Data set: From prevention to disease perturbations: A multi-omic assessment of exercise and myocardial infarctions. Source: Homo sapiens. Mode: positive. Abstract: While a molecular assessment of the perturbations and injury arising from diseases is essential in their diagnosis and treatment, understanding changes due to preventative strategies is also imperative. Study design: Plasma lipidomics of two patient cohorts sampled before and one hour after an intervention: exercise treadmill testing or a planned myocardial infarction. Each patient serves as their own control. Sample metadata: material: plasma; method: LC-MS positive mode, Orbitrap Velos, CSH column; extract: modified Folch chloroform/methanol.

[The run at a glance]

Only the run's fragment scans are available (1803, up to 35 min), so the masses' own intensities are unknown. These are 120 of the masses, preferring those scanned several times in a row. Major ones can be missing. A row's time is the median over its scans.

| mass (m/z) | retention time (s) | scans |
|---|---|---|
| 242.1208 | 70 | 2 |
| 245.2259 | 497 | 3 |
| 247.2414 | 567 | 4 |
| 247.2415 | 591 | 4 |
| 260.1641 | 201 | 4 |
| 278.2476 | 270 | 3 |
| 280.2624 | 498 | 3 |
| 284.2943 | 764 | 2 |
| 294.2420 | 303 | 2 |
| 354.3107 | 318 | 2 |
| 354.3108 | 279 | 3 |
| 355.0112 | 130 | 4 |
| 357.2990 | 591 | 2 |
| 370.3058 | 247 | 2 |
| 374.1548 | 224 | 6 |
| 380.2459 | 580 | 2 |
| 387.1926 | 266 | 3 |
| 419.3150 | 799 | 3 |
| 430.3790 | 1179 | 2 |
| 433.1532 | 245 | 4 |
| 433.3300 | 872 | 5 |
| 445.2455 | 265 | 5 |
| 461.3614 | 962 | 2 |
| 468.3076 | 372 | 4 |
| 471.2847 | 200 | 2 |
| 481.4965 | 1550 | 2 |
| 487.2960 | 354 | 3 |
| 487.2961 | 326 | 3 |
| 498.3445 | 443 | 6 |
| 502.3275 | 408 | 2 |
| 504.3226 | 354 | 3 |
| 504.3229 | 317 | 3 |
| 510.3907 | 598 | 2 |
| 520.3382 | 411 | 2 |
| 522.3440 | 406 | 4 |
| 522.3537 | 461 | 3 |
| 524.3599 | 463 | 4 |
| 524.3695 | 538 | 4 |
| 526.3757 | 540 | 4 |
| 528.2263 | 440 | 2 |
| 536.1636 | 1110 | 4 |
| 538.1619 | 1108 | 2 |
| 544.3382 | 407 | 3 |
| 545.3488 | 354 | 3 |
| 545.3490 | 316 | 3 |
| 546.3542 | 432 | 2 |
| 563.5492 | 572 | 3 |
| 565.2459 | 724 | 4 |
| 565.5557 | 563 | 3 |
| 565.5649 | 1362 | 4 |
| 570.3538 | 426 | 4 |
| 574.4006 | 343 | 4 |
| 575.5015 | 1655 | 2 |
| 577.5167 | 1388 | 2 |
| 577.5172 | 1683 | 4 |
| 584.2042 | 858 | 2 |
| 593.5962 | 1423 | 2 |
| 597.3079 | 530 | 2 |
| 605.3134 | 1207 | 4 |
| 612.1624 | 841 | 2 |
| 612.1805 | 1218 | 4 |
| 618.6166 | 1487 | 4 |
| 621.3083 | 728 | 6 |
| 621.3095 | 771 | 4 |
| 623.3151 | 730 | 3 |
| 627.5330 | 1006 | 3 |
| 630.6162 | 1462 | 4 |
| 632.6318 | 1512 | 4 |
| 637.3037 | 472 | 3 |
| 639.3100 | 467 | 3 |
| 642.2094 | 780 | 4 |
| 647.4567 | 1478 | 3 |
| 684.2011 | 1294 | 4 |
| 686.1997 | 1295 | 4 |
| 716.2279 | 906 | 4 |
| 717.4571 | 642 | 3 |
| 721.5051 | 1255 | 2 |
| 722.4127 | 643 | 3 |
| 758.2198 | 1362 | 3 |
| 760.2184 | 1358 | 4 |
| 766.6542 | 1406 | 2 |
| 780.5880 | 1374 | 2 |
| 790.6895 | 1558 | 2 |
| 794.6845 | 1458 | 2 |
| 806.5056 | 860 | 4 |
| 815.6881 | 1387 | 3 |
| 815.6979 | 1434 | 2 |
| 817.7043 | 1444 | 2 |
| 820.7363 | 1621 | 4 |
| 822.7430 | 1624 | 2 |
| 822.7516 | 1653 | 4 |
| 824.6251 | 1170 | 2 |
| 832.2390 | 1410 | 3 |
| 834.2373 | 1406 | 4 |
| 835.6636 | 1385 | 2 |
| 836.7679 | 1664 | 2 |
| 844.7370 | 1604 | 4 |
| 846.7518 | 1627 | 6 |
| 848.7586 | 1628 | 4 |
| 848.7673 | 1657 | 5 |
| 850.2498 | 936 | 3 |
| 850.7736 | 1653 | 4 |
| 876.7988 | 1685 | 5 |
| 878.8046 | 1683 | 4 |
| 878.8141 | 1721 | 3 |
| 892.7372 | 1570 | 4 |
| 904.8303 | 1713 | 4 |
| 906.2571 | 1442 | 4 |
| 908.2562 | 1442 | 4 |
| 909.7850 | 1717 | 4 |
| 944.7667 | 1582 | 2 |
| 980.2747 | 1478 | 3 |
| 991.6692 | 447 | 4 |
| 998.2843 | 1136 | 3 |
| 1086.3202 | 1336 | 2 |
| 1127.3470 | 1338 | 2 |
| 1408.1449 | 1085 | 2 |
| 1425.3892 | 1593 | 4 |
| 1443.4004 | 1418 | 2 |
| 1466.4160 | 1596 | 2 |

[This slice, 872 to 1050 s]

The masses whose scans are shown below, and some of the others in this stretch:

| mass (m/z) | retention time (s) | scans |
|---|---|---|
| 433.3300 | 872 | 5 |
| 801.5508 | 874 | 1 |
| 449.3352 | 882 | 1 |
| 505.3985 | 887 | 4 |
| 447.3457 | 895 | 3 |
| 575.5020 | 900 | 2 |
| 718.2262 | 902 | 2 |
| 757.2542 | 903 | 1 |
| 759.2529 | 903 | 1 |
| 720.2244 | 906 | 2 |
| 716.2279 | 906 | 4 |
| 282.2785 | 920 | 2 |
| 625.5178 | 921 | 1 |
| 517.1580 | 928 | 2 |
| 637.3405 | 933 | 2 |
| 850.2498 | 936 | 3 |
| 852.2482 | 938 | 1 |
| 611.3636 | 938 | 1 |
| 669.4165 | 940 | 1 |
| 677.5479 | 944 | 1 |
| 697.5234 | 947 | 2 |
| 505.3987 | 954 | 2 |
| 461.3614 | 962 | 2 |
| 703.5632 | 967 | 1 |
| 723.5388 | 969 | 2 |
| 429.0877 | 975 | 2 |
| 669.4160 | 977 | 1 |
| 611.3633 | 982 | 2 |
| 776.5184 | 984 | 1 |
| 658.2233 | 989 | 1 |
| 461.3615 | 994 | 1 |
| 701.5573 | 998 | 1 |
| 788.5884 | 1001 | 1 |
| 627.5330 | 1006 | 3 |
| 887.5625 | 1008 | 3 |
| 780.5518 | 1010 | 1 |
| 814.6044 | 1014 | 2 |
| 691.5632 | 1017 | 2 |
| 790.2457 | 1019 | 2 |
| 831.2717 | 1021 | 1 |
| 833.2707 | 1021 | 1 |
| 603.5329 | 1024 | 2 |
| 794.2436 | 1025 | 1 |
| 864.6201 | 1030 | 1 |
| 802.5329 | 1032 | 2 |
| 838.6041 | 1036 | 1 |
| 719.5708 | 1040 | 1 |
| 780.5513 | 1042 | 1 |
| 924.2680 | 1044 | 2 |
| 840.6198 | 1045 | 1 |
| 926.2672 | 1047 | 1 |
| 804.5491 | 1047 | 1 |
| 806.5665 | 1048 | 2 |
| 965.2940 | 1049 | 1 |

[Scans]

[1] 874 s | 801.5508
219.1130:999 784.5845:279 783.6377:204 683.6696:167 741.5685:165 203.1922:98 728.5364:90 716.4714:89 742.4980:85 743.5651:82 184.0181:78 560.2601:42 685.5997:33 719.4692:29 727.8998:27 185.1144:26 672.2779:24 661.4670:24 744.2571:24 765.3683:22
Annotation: Tentatively Irganox 3114, CC(C)(C)c1cc(Cn2c(=O)n(Cc3cc(C(C)(C)C)c(O)c(C(C)(C)C)c3)c(=O)n(Cc3cc(C(C)(C)C)c(O)c(C(C)(C)C)c3)c2=O)cc(C(C)(C)C)c1O or a related isomer (C48H69N3O6, [M+NH4]+). This scan alone may not settle the call. Estimated probability 0.67.
Peak formulas, by exact mass: 219.1130: C12H15N2O2+; 728.5364: C46H70N3O4+ loss of C2H3NO2
Chance of each structure for C48H69N3O6 [M+NH4]+: 0.28 Irganox 3114, CC(C)(C)c1cc(Cn2c(=O)n(Cc3cc(C(C)(C)C)c(O)c(C(C)(C)C)c3)c(=O)n(Cc3cc(C(C)(C)C)c(O)c(C(C)(C)C)c3)c2=O)cc(C(C)(C)C)c1O; 0.72 not listed

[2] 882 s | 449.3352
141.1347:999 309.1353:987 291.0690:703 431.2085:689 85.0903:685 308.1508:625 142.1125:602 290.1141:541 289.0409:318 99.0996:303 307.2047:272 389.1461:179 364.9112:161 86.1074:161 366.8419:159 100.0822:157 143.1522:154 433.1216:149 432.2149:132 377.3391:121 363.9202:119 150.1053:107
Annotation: Best ion formula, uncertain: C26H45N2O4+. This scan alone may not settle the call. Much of the strong signal is not assigned to this ion.

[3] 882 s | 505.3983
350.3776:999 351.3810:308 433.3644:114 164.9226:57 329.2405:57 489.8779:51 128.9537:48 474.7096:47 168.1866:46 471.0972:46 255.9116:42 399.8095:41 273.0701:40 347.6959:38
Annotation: Best ion formula, uncertain: C30H53N2O4+. This scan alone may not settle the call. Estimated probability 0.70.
Peak formulas, by exact mass: 350.3776: C24H48N+
Chance of each structure for C30H52N2O4 [M+H]+: 0.10 N-epsilon-Lithocholyllysine, CC(CCC(=O)NCCCCC(N)C(=O)O)C1CCC2C3CCC4CC(O)CCC4(C)C3CCC12C; 0.90 not listed

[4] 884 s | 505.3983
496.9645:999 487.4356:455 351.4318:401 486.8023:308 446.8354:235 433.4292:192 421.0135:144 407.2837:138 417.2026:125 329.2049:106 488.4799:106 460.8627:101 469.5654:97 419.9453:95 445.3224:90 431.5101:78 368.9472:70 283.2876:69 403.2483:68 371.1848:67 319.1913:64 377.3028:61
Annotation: Best ion formula, uncertain: C30H53N2O4+. This scan alone may not settle the call.

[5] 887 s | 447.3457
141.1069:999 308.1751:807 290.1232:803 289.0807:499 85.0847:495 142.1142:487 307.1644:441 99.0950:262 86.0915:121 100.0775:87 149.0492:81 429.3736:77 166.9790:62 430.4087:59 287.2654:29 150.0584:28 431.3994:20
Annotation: Best ion formula, uncertain: C28H47O4+. This scan alone may not settle the call. Much of the strong signal is not assigned to this ion.

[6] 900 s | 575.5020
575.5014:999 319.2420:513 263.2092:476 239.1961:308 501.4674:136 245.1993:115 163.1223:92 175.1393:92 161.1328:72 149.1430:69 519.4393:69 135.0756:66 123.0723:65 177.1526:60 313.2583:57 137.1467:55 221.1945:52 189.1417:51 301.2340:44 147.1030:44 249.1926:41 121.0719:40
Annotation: The ion is C37H67O4+. This scan alone may not settle the call. Much of the strong signal is not assigned to this ion.

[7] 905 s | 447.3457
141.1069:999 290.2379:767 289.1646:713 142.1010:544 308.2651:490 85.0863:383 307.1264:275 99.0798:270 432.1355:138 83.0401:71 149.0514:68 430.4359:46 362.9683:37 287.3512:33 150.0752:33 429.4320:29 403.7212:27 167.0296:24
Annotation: Best ion formula, uncertain: C28H47O4+. This scan alone may not settle the call. Much of the strong signal is not assigned to this ion.

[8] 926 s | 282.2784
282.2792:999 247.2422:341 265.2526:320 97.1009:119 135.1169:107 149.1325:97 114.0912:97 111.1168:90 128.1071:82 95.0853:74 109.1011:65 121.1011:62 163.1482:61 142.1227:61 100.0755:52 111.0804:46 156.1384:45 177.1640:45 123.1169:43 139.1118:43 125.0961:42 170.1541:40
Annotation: Tentatively the lipid FA 18:1 amide (C18H35NO, [M+H]+). Estimated probability 0.61.
Peak formulas, by exact mass: 95.0853: C7H11+; 97.1009: C7H13+; 100.0755: C5H10NO+; 109.1011: C8H13+; 111.0804: C7H11O+; 111.1168: C8H15+; 114.0912: C6H12NO+; 121.1011: C9H13+; 123.1169: C9H15+; 125.0961: C8H13O+; 128.1071: C7H14NO+; 135.1169: C10H15+; 139.1118: C9H15O+; 142.1227: C8H16NO+; 149.1325: C11H17+; 156.1384: C9H18NO+; 170.1541: C10H20NO+; 247.2422: C18H31+ loss of H2O + NH3; 265.2526: C18H33O+ loss of NH3; 282.2792: C18H36NO+ (precursor)

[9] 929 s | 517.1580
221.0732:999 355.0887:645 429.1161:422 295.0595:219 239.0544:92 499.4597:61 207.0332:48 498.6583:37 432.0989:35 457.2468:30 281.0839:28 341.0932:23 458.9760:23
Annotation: Reads as siloxane background ion. This scan alone may not settle the call. Estimated probability 0.93.

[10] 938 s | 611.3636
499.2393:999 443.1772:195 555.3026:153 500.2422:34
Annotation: Best ion formula, uncertain: C40H52O3P+. Estimated probability 0.66.
Peak formulas, by exact mass: 443.1772: C28H28O3P+; 499.2393: C32H36O3P+; 555.3026: C36H44O3P+ loss of C4H8
Chance of each structure for C40H51O3P [M+H]+: 0.10 CC(C)(C)c1ccc(OP(Oc2ccc(-c3ccccc3)cc2)Oc2ccc(C(C)(C)C)cc2C(C)(C)C)c(C(C)(C)C)c1 (in silico); 0.90 not listed

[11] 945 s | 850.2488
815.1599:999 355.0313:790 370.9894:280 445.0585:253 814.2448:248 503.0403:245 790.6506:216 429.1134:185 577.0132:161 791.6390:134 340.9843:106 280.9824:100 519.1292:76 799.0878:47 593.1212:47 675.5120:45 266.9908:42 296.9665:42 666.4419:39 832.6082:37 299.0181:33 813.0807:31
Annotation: Reads as siloxane background ion. This scan alone may not settle the call. Estimated probability 0.93.

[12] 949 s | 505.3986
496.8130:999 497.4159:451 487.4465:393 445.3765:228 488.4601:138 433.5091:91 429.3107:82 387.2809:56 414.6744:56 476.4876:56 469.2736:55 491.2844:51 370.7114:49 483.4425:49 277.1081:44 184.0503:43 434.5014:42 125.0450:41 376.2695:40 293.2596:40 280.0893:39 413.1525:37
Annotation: Reads as siloxane background ion. This scan alone may not settle the call. Estimated probability 0.93.

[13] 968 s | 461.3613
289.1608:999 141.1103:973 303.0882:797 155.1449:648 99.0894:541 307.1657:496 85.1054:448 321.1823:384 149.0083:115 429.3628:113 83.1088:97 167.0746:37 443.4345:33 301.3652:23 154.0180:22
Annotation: The ion is C29H49O4+. This scan alone may not settle the call. Much of the strong signal is not assigned to this ion.

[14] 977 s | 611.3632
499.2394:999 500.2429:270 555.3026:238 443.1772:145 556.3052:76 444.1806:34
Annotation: Best ion formula, uncertain: C40H52O3P+. Estimated probability 0.66.
Peak formulas, by exact mass: 443.1772: C28H28O3P+; 499.2394: C32H36O3P+; 555.3026: C36H44O3P+ loss of C4H8
Chance of each structure for C40H51O3P [M+H]+: 0.10 CC(C)(C)c1ccc(OP(Oc2ccc(-c3ccccc3)cc2)Oc2ccc(C(C)(C)C)cc2C(C)(C)C)c(C(C)(C)C)c1 (in silico); 0.90 not listed

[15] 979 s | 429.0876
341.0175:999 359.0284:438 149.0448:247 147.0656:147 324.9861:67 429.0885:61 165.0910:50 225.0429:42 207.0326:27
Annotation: Reads as siloxane background ion. Estimated probability 0.95.

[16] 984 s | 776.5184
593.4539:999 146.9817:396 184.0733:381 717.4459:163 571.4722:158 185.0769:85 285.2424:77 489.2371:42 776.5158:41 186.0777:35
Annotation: Tentatively the lipid PC 34:4 (C42H76NO8P, [M+Na]+). Estimated probability 0.53.
Peak formulas, by exact mass: 146.9817: C2H5NaO4P+; 285.2424: C17H33O3+; 489.2371: C25H39NaO6P+; 571.4722: C37H63O4+; 717.4459: C39H67NaO8P+ loss of C3H9N; 776.5158: C42H76NNaO8P+ (precursor)

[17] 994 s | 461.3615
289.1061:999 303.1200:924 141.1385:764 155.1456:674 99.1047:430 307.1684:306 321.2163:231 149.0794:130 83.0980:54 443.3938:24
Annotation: The ion is C29H49O4+. This scan alone may not settle the call. Much of the strong signal is not assigned to this ion.

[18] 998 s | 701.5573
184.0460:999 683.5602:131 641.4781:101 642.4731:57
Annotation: The ion is C39H78N2O6P+. This scan alone may not settle the call. Much of the strong signal is not assigned to this ion.

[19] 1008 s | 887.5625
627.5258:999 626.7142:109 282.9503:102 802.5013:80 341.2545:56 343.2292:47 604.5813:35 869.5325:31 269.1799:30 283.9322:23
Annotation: Likely the lipid PI 38:4 (C47H83O13P, [M+H]+). Estimated probability 0.79.

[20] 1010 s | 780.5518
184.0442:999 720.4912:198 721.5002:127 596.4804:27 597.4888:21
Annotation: Best ion formula, uncertain: C44H79NO8P+.

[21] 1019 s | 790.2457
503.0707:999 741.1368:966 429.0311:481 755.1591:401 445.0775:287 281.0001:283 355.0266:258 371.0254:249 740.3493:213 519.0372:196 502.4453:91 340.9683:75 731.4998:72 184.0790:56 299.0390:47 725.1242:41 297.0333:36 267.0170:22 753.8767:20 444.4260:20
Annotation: Reads as siloxane background ion. This scan alone may not settle the call. Estimated probability 0.93.

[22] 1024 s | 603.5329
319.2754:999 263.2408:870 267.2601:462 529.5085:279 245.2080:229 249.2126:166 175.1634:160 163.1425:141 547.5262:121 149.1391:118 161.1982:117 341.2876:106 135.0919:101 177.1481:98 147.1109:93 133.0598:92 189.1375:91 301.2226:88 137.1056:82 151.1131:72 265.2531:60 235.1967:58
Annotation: Best ion formula, uncertain: C39H71O4+. Much of the strong signal is not assigned to this ion.

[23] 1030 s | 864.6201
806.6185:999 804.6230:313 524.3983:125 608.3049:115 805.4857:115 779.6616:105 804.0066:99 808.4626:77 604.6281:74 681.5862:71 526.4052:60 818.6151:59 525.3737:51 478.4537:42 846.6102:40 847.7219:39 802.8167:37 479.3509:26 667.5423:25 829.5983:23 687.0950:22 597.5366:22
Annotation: Best ion formula, uncertain: C46H90NO11S+. This scan alone may not settle the call. Estimated probability 0.74.
Peak formulas, by exact mass: 524.3983: C27H58NO6S+; 681.5862: C42H81O4S+; 806.6185: C44H88NO9S+ loss of C2H2O2; 818.6151: C45H88NO9S+ loss of CH2O2

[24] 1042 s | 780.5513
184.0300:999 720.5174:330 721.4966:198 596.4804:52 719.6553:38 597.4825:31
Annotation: Likely the lipid PC 36:5 (C44H78NO8P, [M+H]+). Estimated probability 0.81.

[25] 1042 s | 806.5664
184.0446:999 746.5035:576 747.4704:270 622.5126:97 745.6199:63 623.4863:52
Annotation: Best ion formula, uncertain: C46H81NO8P+.

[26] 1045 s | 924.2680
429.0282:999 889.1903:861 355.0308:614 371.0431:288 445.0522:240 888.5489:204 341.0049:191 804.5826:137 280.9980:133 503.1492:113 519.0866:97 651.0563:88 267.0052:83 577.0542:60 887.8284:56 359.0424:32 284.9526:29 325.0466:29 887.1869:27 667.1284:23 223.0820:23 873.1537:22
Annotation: Reads as siloxane background ion. This scan alone may not settle the call. Estimated probability 0.93.

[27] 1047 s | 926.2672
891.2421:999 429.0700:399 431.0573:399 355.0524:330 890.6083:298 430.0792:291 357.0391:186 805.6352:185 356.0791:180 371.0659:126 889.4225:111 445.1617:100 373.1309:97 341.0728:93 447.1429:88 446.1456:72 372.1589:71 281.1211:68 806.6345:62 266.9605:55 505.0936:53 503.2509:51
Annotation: Reads as siloxane background ion. This scan alone may not settle the call. Estimated probability 0.93.

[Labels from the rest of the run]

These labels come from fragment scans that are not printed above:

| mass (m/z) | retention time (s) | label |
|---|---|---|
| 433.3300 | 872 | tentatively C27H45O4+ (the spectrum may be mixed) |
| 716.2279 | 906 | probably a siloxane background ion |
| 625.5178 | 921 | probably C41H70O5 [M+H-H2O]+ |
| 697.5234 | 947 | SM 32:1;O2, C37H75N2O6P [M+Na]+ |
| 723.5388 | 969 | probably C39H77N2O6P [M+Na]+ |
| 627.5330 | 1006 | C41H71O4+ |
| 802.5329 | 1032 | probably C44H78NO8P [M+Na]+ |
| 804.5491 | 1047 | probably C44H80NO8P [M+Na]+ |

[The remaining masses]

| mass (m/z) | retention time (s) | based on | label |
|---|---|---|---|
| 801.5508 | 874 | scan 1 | tentatively Irganox 3114 or an isomer, C48H69N3O6 [M+NH4]+, usually a lab contaminant |
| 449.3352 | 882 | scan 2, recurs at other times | tentatively C26H45N2O4+ (the spectrum may be mixed) (perhaps background, or a peak's tail) |
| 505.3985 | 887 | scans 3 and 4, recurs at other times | tentatively C30H53N2O4+ (perhaps background, or a peak's tail) |
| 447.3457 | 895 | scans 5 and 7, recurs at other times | tentatively C28H47O4+ (the spectrum may be mixed) (perhaps background, or a peak's tail) |
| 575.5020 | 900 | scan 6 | probably C37H67O4+ (the spectrum may be mixed) |
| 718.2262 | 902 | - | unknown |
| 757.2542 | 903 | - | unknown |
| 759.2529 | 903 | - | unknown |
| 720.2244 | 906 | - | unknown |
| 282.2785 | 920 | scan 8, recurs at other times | tentatively FA 18:1 amide, C18H35NO [M+H]+, usually a lab contaminant (perhaps background, or a peak's tail) |
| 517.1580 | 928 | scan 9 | probably a siloxane background ion |
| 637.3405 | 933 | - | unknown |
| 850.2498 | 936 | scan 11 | probably a siloxane background ion |
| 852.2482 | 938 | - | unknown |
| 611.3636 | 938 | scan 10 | tentatively C40H52O3P+ |
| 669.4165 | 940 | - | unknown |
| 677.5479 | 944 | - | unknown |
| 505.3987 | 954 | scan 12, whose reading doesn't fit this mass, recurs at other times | unknown (perhaps background, or a peak's tail) |
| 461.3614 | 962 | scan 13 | probably C29H49O4+ (the spectrum may be mixed) |
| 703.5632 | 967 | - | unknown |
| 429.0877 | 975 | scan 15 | probably a siloxane background ion |
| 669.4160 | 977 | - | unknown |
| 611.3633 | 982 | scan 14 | tentatively C40H52O3P+ |
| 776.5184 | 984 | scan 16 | tentatively PC 34:4, C42H76NO8P [M+Na]+ |
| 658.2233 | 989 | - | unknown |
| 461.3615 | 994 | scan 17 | probably C29H49O4+ (the spectrum may be mixed) |
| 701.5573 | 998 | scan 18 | probably C39H78N2O6P+ (the spectrum may be mixed) |
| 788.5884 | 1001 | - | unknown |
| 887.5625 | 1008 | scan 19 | likely PI 38:4, C47H83O13P [M+H]+ |
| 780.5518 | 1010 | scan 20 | tentatively C44H79NO8P+ |
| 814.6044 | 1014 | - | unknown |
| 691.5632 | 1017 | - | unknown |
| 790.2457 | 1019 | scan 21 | probably a siloxane background ion |
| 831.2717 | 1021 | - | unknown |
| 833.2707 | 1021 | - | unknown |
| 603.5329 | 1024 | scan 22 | tentatively C39H71O4+ (the spectrum may be mixed) |
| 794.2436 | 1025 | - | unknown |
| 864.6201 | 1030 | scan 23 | tentatively C46H90NO11S+ |
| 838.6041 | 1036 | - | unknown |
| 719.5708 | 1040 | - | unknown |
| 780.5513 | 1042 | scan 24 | likely PC 36:5, C44H78NO8P [M+H]+ |
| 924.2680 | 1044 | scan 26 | probably a siloxane background ion |
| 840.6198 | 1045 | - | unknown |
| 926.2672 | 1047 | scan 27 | probably a siloxane background ion |
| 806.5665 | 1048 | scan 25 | tentatively C46H81NO8P+ |
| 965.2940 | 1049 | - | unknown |